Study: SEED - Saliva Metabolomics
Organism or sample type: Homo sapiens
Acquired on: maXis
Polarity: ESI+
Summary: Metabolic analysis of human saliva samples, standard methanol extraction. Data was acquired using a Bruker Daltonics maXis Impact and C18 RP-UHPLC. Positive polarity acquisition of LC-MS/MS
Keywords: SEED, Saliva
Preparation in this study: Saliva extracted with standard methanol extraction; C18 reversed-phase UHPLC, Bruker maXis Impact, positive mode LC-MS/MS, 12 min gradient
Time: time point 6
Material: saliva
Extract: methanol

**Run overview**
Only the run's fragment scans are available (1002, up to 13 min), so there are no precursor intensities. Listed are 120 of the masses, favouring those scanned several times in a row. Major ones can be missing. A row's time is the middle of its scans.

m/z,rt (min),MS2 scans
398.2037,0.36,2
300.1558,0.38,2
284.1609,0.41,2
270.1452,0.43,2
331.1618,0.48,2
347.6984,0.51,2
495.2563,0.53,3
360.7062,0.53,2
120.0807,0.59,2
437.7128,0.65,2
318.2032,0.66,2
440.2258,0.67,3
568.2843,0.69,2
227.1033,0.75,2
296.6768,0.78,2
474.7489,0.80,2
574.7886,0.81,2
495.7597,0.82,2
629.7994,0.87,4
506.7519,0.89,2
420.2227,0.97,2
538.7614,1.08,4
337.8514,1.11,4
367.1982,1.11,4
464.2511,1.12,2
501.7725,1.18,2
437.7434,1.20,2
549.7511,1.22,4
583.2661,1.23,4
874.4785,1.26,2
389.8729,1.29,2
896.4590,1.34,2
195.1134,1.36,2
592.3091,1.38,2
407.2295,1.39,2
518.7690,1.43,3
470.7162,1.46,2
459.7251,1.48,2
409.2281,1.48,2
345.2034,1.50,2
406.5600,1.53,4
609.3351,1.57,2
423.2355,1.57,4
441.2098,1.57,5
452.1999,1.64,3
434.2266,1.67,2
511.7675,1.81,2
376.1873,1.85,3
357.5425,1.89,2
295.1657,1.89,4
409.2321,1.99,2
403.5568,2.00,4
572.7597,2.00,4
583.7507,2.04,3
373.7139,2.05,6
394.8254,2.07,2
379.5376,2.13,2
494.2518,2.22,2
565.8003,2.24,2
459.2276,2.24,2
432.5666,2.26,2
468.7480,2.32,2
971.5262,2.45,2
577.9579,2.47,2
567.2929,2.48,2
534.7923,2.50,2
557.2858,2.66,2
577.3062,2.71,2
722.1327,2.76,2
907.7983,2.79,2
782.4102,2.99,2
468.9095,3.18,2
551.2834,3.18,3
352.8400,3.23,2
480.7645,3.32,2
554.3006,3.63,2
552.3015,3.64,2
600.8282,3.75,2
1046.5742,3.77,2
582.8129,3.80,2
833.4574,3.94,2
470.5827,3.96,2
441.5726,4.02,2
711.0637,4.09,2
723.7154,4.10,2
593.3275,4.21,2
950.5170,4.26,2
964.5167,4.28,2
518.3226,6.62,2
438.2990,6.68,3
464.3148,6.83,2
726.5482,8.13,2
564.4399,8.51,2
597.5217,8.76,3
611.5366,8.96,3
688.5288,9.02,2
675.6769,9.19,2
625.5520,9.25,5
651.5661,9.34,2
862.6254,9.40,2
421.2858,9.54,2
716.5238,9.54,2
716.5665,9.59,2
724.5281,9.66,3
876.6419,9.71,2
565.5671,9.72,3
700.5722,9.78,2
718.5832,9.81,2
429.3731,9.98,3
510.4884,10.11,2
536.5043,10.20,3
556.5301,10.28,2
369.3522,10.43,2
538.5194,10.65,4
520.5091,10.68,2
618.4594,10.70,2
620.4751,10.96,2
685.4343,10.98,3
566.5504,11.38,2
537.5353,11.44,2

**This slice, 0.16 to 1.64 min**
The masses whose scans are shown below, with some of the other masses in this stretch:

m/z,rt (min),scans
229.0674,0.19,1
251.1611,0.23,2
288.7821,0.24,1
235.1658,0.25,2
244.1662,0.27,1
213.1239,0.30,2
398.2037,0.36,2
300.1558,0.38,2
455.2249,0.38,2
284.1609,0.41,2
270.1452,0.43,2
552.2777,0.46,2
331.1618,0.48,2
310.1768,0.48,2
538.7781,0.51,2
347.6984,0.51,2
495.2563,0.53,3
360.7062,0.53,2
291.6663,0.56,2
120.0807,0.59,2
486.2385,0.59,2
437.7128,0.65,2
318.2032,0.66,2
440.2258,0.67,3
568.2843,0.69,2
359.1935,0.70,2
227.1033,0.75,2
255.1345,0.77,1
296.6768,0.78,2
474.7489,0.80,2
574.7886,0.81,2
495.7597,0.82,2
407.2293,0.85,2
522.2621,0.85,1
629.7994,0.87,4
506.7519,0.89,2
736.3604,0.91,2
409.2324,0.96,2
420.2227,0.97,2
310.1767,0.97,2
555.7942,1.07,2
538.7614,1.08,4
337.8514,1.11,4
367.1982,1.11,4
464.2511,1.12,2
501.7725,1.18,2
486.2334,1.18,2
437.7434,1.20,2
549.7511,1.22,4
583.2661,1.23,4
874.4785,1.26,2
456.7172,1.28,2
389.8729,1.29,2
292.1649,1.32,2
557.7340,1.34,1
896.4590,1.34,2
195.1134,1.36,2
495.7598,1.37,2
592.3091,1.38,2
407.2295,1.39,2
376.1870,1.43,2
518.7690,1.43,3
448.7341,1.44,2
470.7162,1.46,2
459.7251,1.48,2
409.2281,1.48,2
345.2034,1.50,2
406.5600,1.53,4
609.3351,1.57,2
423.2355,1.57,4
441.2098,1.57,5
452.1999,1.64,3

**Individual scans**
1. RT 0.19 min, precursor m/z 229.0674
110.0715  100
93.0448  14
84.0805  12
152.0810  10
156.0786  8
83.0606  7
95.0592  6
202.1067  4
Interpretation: Formula: undetermined. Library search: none.

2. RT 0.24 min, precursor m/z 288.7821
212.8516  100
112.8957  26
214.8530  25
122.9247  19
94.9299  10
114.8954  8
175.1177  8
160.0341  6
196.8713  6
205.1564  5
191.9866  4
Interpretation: Reads as inorganic or metal-containing ion. Estimated probability 0.80.

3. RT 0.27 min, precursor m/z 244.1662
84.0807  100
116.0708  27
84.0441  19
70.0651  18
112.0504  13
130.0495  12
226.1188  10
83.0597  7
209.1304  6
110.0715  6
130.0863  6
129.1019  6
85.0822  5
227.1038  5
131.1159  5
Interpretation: [M+H]+ of C11H21N3O3; a weak lead is Lysylproline, NCCCCC(N)C(=O)N1CCCC1C(=O)O or something close to it. Estimated probability 0.65. Class: Carboxylic acids and derivatives.
Peak formulas, by exact mass: 70.0651: C4H8N+; 83.0597: C4H7N2+; 84.0441: C4H6NO+; 84.0807: C5H10N+; 110.0715: C5H8N3+; 112.0504: C4H6N3O+; 116.0708: C5H10NO2+; 130.0495: C5H8NO3+; 130.0863: C6H12NO2+

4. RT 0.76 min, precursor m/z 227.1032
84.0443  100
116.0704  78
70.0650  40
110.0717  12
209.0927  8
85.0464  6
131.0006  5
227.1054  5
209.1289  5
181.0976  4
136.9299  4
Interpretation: [M+H]+ of C10H14N2O4; a weak lead is PyroGlu-Pro, O=C1CCC(C(=O)N2CCCC2C(=O)O)N1 or something close to it. Estimated probability 0.56. Class: Carboxylic acids and derivatives.
Peak formulas, by exact mass: 70.0650: C4H8N+; 84.0443: C4H6NO+; 116.0704: C5H10NO2+; 181.0976: C9H13N2O2+; 209.0927: C10H13N2O3+; 227.1054: C10H15N2O4+ precursor

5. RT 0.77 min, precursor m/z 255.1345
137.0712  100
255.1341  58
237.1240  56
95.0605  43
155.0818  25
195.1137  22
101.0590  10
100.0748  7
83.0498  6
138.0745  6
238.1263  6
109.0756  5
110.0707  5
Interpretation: Best ion formula, uncertain: C12H19N2O4+. This spectrum alone may not be enough to confirm it. Estimated probability 0.72.
Peak formulas, by exact mass: 83.0498: C5H7O+; 95.0605: C5H7N2+; 101.0590: C5H9O2+; 109.0756: C6H9N2+; 137.0712: C7H9N2O+; 195.1137: C10H15N2O2+; 237.1240: C12H17N2O3+; 255.1341: C12H19N2O4+ precursor

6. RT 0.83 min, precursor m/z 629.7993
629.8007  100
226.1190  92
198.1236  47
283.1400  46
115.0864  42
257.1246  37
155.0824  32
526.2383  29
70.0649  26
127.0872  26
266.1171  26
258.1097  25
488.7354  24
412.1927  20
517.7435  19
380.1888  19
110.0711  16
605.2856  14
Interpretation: Small ions: 127.0872 C6H11N2O+, 115.0864 C5H11N2O+, 110.0711 C5H8N3+, 70.0649 C4H8N+. Formula: undetermined. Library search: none.

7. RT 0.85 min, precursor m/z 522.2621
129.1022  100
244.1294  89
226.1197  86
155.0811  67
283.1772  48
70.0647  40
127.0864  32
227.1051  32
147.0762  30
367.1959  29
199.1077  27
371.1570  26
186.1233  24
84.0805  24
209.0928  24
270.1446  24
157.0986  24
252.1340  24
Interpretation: Small ions: 147.0762 C5H11N2O3+, 84.0805 C5H10N+, 70.0647 C4H8N+. Formula: undetermined. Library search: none.

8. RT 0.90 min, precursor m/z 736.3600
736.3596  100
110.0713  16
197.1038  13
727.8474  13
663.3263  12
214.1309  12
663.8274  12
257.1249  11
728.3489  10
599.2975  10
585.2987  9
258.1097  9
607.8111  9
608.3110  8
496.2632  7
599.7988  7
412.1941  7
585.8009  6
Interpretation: Small ions: 110.0713 C5H8N3+. Formula: undetermined. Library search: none.

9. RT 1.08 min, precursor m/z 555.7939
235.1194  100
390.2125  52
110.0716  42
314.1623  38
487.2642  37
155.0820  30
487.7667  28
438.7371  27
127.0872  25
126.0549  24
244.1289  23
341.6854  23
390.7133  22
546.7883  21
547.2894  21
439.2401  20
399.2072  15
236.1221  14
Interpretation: Small ions: 127.0872 C6H11N2O+. Formula: undetermined. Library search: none.

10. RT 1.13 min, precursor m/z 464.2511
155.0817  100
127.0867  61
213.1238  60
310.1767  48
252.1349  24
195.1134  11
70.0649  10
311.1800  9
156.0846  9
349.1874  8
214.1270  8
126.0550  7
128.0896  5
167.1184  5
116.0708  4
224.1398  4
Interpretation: [M+H]+ of C22H33N5O6; probably NCC(=O)N1CCCC1C(=O)N1CCCC1C(=O)N1CCCC1C(=O)N1CCCC1C(=O)O or a near isomer. Estimated probability 0.74. Class: Polypeptides.
Peak formulas, by exact mass: 70.0649: C4H8N+; 116.0708: C5H10NO2+; 126.0550: C6H8NO2+; 127.0867: C6H11N2O+; 167.1184: C9H15N2O+; 195.1134: C10H15N2O2+; 213.1238: C10H17N2O3+; 224.1398: C11H18N3O2+; 252.1349: C12H18N3O3+; 310.1767: C15H24N3O4+; 349.1874: C17H25N4O4+

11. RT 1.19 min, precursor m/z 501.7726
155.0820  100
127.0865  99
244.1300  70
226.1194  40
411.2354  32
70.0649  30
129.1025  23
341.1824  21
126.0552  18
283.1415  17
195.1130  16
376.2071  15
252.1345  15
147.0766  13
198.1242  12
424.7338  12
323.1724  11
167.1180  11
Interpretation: Small ions: 147.0766 C5H11N2O3+, 126.0552 C6H8NO2+, 70.0649 C4H8N+. Formula: undetermined. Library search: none.

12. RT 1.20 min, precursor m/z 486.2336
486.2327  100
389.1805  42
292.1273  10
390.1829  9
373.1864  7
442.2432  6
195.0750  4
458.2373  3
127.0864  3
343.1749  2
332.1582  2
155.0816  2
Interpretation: Appears at about the same time as scan 10, and together they fit one molecule, C22H33N5O6, as [M+H]+ there and [M+Na]+ here. [M+Na]+ of C22H33N5O6; probably NCC(=O)N1CCCC1C(=O)N1CCCC1C(=O)N1CCCC1C(=O)N1CCCC1C(=O)O or a near isomer. Estimated probability 0.77. Class: Polypeptides.
Peak formulas, by exact mass: 127.0864: C6H11N2O+; 195.0750: C7H12N2NaO3+; 292.1273: C12H19N3NaO4+; 442.2432: C21H33N5NaO4+; 458.2373: C21H33N5NaO5+; 486.2327: C22H33N5NaO6+ precursor

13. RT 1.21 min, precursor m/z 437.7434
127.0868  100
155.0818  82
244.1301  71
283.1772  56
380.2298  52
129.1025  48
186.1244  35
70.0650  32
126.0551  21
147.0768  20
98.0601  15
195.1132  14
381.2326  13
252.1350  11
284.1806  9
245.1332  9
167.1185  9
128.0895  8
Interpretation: Small ions: 167.1185 C9H15N2O+, 147.0768 C5H11N2O3+, 70.0650 C4H8N+. Formula: undetermined. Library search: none.

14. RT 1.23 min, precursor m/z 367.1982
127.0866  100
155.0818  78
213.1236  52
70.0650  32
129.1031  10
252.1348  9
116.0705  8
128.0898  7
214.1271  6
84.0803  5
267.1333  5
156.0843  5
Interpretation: [M+H]+ of C17H26N4O5; a weak lead is NCC(=O)N1CCCC1C(=O)N1CCCC1C(=O)N1CCCC1C(=O)O or something close to it. Estimated probability 0.63. Class: Polypeptides.
Peak formulas, by exact mass: 70.0650: C4H8N+; 84.0803: C5H10N+; 116.0705: C5H10NO2+; 127.0866: C6H11N2O+; 213.1236: C10H17N2O3+; 252.1348: C12H18N3O3+; 267.1333: C13H19N2O4+

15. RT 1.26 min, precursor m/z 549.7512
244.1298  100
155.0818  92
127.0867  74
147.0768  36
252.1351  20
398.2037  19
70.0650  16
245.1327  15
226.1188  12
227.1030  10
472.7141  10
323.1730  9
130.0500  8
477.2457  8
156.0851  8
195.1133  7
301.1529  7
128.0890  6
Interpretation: Small ions: 130.0500 C5H8NO3+, 70.0650 C4H8N+. Formula: undetermined. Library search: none.

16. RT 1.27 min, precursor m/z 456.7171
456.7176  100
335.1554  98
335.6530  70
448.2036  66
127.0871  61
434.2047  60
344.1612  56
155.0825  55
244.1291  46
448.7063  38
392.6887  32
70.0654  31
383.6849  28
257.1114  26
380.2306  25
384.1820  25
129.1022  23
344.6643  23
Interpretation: Small ions: 127.0871 C6H11N2O+, 70.0654 C4H8N+. Formula: undetermined. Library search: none.

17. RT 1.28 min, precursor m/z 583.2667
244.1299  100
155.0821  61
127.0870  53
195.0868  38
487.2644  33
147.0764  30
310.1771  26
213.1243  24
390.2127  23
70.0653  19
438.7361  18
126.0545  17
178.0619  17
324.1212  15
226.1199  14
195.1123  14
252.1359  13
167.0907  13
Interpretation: Small ions: 147.0764 C5H11N2O3+, 127.0870 C6H11N2O+, 70.0653 C4H8N+. Formula: undetermined. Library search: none.

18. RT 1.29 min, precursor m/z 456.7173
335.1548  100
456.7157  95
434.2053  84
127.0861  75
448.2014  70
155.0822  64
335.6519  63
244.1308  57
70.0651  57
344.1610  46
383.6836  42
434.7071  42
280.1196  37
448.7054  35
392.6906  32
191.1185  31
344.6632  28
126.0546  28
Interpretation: Small ions: 70.0651 C4H8N+. Formula: undetermined. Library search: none.

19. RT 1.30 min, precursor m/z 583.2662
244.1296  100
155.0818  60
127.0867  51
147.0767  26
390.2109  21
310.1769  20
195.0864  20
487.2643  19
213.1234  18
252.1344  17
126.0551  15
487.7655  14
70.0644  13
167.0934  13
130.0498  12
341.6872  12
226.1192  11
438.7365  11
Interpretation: Small ions: 147.0767 C5H11N2O3+, 130.0498 C5H8NO3+, 70.0644 C4H8N+. Formula: undetermined. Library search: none.

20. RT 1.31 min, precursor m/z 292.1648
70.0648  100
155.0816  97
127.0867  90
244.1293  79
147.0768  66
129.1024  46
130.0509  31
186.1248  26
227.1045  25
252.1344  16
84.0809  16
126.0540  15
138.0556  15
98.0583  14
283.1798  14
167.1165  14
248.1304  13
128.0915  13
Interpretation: Small ions: 147.0768 C5H11N2O3+, 138.0556 C7H8NO2+, 130.0509 C5H8NO3+, 84.0809 C5H10N+, 70.0648 C4H8N+. Formula: undetermined. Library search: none.

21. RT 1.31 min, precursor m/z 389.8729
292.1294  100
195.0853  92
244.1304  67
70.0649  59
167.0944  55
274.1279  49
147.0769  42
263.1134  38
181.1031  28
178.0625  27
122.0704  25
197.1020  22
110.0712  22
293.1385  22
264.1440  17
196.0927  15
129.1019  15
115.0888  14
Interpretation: Small ions: 110.0712 C5H8N3+, 70.0649 C4H8N+. Formula: undetermined. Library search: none.

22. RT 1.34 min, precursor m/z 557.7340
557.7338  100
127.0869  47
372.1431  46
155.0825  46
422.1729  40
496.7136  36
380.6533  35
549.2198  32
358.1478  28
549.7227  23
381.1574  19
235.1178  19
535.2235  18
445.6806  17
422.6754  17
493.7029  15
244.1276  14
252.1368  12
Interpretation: Small ions: 127.0869 C6H11N2O+. Formula: undetermined. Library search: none.

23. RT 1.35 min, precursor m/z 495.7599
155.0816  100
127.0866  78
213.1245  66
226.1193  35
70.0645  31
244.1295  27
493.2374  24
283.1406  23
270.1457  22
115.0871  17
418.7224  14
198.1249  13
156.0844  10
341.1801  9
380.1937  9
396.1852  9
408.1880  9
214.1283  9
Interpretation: Small ions: 115.0871 C5H11N2O+, 70.0645 C4H8N+. Formula: undetermined. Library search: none.

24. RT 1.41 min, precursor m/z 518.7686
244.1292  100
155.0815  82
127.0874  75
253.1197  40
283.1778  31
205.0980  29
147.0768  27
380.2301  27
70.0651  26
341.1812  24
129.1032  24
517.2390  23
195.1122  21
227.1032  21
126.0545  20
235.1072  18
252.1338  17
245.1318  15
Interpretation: Small ions: 127.0874 C6H11N2O+, 70.0651 C4H8N+. Formula: undetermined. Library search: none.

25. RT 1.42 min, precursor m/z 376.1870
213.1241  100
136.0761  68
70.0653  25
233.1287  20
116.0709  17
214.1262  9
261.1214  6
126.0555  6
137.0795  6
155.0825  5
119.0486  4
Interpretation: [M+H]+ of C19H25N3O5; probably Tyr-Pro-Pro, NC(Cc1ccc(O)cc1)C(=O)N1CCCC1C(=O)N1CCCC1C(=O)O or a near isomer. Estimated probability 0.73. Class: Polypeptides.
Peak formulas, by exact mass: 70.0653: C4H8N+; 116.0709: C5H10NO2+; 119.0486: C8H7O+; 126.0555: C6H8NO2+; 136.0761: C8H10NO+; 213.1241: C10H17N2O3+; 233.1287: C13H17N2O2+

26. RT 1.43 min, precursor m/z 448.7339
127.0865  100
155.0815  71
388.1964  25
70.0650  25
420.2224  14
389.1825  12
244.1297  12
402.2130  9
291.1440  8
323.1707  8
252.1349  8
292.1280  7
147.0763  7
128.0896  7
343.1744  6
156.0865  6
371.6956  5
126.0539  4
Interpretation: Small ions: 147.0763 C5H11N2O3+, 70.0650 C4H8N+. Formula: undetermined. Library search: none.

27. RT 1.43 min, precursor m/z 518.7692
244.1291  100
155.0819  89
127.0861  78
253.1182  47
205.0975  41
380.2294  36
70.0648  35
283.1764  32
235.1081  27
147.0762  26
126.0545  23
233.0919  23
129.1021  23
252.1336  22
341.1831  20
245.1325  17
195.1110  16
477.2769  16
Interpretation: Small ions: 147.0762 C5H11N2O3+, 70.0648 C4H8N+. Formula: undetermined. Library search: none.

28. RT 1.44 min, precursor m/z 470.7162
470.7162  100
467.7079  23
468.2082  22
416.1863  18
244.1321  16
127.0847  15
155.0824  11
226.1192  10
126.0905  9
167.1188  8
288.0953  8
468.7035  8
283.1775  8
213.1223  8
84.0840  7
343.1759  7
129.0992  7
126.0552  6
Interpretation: Small ions: 167.1188 C9H15N2O+, 126.0552 C6H8NO2+. Formula: undetermined. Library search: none.

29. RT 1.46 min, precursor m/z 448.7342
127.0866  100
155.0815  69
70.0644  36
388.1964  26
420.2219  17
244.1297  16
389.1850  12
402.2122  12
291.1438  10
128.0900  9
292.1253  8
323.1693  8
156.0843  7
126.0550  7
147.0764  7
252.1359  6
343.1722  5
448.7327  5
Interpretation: Small ions: 147.0764 C5H11N2O3+, 70.0644 C4H8N+. Formula: undetermined. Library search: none.

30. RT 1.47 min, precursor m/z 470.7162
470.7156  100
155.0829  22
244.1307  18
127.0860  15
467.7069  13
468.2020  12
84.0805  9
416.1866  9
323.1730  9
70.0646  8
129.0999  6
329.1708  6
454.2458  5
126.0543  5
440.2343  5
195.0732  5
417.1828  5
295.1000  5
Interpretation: Small ions: 84.0805 C5H10N+, 70.0646 C4H8N+. Formula: undetermined. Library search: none.

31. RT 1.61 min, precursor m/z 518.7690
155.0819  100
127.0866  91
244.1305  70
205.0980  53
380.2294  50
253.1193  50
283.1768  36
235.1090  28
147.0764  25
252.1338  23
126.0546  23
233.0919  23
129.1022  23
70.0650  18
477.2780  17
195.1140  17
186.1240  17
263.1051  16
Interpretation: Small ions: 147.0764 C5H11N2O3+, 70.0650 C4H8N+. Formula: undetermined. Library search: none.

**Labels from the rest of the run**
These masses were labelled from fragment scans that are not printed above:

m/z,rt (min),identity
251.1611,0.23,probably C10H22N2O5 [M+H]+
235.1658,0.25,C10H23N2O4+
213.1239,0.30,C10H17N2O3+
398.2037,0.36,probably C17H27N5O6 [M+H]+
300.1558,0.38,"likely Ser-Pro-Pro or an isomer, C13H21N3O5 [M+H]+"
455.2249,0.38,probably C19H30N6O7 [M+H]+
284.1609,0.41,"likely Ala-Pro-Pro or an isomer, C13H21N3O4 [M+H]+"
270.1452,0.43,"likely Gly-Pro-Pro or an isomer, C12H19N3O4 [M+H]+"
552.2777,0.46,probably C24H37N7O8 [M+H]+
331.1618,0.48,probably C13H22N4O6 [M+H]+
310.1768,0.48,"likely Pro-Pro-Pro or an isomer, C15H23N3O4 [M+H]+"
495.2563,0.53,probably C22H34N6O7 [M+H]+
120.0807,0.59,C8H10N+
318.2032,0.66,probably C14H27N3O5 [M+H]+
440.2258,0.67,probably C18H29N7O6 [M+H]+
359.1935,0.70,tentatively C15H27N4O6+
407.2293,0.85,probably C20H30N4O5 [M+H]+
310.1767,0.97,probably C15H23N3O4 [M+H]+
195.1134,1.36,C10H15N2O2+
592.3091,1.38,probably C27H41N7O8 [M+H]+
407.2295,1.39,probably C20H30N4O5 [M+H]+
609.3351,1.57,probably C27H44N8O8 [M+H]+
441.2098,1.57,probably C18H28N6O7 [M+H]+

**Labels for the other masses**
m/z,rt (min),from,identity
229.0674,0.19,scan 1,unknown
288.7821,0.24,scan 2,probably an inorganic or metal-containing ion
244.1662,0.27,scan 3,"tentatively Lysylproline or an isomer, C11H21N3O3 [M+H]+"
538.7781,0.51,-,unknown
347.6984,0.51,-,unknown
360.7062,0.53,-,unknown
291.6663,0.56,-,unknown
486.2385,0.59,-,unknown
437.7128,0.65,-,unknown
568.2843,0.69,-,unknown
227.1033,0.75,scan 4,"tentatively PyroGlu-Pro or an isomer, C10H14N2O4 [M+H]+"
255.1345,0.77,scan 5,tentatively C12H19N2O4+
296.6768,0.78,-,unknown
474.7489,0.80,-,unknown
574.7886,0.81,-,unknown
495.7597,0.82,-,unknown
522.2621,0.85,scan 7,unknown
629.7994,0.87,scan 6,unknown
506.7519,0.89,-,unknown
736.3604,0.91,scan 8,unknown
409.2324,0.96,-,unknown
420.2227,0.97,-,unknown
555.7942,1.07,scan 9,unknown
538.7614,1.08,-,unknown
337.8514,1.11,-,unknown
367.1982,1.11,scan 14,"tentatively NCC(=O)N1CCCC1C(=O)N1CCCC1C(=O)N1CCCC1C(=O)O or an isomer, C17H26N4O5 [M+H]+"
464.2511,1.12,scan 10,"likely NCC(=O)N1CCCC1C(=O)N1CCCC1C(=O)N1CCCC1C(=O)N1CCCC1C(=O)O or an isomer, C22H33N5O6 [M+H]+"
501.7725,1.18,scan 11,unknown
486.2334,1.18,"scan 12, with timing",probably [M+Na]+ of the molecule that gives 464.2511 (C22H33N5O6)
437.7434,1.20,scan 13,unknown
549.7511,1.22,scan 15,unknown
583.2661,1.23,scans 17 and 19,unknown
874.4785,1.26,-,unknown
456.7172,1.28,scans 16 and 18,unknown
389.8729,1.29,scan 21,unknown
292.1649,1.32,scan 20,unknown
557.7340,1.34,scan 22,unknown
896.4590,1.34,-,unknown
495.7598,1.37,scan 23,unknown
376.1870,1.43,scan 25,"likely Tyr-Pro-Pro or an isomer, C19H25N3O5 [M+H]+"
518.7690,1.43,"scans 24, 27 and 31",unknown
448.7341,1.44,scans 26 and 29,unknown
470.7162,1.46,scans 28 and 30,unknown
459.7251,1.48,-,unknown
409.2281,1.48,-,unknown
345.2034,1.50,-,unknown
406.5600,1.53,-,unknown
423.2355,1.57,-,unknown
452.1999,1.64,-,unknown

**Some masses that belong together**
- At 1.12 min, 2 masses probably come from one molecule, likely NCC(=O)N1CCCC1C(=O)N1CCCC1C(=O)N1CCCC1C(=O)N1CCCC1C(=O)O or an isomer (C22H33N5O6): 464.2511 [M+H]+ and 486.2334 [M+Na]+.